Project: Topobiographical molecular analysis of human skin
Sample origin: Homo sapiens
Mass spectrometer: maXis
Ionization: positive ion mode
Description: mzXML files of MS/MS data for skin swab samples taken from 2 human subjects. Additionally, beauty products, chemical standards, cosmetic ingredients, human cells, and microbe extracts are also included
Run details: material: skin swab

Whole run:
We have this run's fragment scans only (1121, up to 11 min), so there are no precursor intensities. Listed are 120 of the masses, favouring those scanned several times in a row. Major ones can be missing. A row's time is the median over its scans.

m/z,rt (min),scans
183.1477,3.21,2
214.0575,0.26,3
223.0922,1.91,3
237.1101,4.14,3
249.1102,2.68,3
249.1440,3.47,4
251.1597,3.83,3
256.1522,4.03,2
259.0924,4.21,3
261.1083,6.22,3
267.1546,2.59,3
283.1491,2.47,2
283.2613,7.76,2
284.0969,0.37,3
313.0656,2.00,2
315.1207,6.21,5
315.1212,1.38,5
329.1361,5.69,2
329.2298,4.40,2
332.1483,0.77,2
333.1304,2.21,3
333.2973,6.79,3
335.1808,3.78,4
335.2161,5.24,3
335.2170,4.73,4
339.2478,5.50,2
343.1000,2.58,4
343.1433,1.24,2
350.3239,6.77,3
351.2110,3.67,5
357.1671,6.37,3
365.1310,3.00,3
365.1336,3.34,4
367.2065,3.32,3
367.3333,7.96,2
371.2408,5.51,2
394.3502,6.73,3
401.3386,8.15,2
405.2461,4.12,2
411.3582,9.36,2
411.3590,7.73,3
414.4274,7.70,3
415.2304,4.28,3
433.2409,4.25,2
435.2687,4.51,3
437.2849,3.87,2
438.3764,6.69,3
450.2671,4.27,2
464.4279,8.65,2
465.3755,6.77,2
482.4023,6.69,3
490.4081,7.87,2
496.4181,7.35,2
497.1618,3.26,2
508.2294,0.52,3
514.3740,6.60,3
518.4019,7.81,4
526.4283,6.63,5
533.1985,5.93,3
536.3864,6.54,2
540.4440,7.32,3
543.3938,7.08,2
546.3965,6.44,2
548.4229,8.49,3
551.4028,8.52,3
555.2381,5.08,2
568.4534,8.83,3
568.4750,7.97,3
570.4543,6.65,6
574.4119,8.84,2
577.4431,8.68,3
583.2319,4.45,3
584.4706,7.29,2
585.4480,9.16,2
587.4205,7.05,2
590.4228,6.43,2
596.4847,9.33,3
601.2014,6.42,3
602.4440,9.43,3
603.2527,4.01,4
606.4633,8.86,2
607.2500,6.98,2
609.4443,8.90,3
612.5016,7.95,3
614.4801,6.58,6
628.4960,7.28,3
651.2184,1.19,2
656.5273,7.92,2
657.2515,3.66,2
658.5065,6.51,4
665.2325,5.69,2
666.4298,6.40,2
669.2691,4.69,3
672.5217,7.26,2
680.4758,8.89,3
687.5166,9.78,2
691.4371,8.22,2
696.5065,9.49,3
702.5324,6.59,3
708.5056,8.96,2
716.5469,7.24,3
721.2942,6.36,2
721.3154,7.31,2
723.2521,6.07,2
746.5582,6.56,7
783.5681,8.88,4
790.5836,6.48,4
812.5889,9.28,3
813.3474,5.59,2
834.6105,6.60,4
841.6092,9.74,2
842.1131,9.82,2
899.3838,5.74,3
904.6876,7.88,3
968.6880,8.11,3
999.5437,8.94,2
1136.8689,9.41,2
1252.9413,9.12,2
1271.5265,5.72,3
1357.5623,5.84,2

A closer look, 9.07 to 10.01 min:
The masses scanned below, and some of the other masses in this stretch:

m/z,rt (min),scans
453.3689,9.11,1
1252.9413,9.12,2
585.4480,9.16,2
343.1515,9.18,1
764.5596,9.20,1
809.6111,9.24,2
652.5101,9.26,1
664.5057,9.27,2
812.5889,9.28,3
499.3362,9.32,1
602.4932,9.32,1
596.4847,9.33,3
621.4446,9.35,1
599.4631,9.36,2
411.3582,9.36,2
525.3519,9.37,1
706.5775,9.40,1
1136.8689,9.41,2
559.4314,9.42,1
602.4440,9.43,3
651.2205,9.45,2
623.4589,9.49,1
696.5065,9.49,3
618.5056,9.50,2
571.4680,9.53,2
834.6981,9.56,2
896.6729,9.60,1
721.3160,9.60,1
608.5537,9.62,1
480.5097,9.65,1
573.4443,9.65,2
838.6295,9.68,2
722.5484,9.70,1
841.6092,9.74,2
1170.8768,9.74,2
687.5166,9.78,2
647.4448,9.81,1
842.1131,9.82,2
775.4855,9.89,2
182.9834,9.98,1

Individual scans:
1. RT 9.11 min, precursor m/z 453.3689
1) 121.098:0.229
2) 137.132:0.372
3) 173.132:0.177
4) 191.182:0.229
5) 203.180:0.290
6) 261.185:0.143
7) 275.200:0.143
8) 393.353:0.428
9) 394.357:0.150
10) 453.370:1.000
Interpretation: Ion formula probably C31H49O2+. A better scan would help confirm this.

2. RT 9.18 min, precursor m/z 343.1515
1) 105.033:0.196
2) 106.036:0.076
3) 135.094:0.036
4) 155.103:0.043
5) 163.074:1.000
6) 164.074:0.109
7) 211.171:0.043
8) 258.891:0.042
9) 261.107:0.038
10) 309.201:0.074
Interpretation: Tentatively Di(propylene glycol) dibenzoate, CC(COCC(C)OC(=O)c1ccccc1)OC(=O)c1ccccc1 (C20H22O5, [M+H]+). A better scan would help confirm this. Confidence 0.61.
Possible structures for C20H22O5 [M+H]+ (probability): Di(propylene glycol) dibenzoate, CC(COCC(C)OC(=O)c1ccccc1)OC(=O)c1ccccc1 0.61; 2-(2-benzoyloxypropoxy)propyl benzoate, CC(COC(=O)c1ccccc1)OCC(C)OC(=O)c1ccccc1 0.08; 3-(3-benzoyloxypropoxy)propyl benzoate, O=C(OCCCOCCCOC(=O)c1ccccc1)c1ccccc1 0.08; something else 0.23
Fragment ions: 105.033 C7H5O+; 163.074 C10H11O2+

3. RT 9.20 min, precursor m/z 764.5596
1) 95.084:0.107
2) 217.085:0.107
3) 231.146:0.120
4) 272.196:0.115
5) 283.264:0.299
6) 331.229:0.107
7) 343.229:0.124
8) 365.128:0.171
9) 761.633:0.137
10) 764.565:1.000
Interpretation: Ion formula probably C42H79NNaO9+. This ion alone may not settle the call. Confidence 0.51.
Fragment ions: 272.196 C16H27NNaO+; 283.264 C18H35O2+; 764.565 C42H79NNaO9+ (precursor)

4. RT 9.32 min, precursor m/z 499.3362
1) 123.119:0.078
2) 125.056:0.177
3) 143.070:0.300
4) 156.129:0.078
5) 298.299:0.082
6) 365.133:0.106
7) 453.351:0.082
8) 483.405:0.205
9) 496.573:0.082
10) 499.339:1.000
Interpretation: Ion formula probably C29H48NaO5+. This ion alone may not settle the call.

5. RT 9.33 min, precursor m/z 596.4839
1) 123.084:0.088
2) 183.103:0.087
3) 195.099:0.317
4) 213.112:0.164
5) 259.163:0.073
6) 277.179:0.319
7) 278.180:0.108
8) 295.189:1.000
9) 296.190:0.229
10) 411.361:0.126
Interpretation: Likely formula C35H62O6 ([M+NH4]+, ion C35H66NO6+). A better scan would help confirm this. Confidence 0.84.
Fragment ions: 195.099 C11H15O3+; 213.112 C11H17O4+; 277.179 C17H25O3+; 295.189 C17H27O4+

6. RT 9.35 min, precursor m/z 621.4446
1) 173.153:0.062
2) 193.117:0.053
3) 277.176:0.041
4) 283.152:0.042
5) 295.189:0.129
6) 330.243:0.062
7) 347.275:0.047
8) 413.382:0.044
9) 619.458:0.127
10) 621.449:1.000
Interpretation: Ion formula probably C38H62NaO5+. This ion alone may not settle the call.

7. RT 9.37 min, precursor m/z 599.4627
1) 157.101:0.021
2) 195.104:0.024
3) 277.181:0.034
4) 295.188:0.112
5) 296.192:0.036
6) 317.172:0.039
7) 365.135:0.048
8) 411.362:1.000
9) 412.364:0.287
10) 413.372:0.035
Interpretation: Ion formula probably C38H63O5+. A better scan would help confirm this. Confidence 0.63.
Fragment ions: 295.188 C17H27O4+; 411.362 C29H47O+

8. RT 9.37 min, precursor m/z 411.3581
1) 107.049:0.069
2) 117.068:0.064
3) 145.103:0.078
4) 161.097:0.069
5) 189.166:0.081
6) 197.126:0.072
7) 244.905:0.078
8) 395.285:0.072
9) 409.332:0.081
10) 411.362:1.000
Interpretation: Ion formula probably C29H47O+. Possibly formed in the source.

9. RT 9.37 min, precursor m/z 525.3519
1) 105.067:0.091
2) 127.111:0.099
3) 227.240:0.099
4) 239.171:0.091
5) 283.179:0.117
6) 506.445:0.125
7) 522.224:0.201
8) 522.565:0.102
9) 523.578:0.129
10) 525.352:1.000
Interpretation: Ion formula probably C31H50NaO5+. This ion alone may not settle the call.

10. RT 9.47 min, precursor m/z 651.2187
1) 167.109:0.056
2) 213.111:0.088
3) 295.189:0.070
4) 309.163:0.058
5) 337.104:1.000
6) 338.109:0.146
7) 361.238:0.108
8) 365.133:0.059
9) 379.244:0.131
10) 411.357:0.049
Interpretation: The ion is C36H36NaO10+. A better scan would help confirm this. Confidence 0.95.
Fragment ions: 379.244 C29H31+

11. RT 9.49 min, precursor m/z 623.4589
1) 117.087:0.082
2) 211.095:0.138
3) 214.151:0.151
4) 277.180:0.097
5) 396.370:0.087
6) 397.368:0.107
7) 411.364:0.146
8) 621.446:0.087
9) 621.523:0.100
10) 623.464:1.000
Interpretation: Ion formula probably C38H64NaO5+. This ion alone may not settle the call.

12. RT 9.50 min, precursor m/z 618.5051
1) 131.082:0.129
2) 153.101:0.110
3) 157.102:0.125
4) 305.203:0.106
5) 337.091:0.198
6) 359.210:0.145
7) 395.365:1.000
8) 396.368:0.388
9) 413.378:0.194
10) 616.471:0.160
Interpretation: Ion formula probably C38H68NO5+. A better scan would help confirm this.

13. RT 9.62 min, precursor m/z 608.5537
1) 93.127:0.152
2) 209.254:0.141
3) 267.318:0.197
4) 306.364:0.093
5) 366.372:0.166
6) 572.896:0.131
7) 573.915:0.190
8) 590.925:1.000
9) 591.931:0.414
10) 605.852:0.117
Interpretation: Ion formula probably C38H74NO4+. A better scan would help confirm this. Much of the strong signal is not assigned to this ion.

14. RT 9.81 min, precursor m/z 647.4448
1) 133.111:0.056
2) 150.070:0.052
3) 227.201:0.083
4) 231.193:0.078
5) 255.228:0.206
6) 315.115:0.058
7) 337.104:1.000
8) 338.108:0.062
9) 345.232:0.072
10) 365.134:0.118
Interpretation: Ion formula probably C36H64NaO8+. This ion alone may not settle the call.

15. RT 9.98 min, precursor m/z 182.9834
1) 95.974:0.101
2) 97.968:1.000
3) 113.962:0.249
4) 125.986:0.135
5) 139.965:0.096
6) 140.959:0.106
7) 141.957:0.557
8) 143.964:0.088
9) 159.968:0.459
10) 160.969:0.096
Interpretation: Reads as inorganic or metal-containing ion. A better scan would help confirm this. Confidence 0.74.

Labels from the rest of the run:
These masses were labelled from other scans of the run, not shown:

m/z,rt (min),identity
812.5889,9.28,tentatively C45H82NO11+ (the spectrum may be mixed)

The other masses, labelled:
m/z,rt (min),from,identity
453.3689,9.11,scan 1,tentatively C31H49O2+
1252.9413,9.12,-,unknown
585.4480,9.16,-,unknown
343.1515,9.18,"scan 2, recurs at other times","tentatively Di(propylene glycol) dibenzoate, C20H22O5 [M+H]+, usually a lab contaminant (perhaps background, or a peak's tail)"
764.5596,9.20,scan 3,tentatively C42H79NNaO9+
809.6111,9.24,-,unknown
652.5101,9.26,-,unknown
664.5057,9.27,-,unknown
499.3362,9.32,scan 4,tentatively C29H48NaO5+
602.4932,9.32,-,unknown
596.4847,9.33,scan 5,probably C35H62O6 [M+NH4]+
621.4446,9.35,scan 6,tentatively C38H62NaO5+
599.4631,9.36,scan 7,tentatively C38H63O5+
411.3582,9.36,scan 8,tentatively C29H47O+
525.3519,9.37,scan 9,tentatively C31H50NaO5+
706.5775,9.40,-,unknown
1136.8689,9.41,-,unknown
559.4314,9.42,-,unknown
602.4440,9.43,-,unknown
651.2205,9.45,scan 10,probably C36H36NaO10+
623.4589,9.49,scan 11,tentatively C38H64NaO5+
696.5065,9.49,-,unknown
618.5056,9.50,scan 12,tentatively C38H68NO5+
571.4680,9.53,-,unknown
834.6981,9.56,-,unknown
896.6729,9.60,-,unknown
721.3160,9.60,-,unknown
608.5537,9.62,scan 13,tentatively C38H74NO4+ (the spectrum may be mixed)
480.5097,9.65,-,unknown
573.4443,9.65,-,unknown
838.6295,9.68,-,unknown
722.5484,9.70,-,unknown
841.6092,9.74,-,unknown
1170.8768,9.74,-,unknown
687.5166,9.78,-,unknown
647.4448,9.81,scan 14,tentatively C36H64NaO8+
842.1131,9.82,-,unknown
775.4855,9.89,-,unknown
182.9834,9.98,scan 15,probably an inorganic or metal-containing ion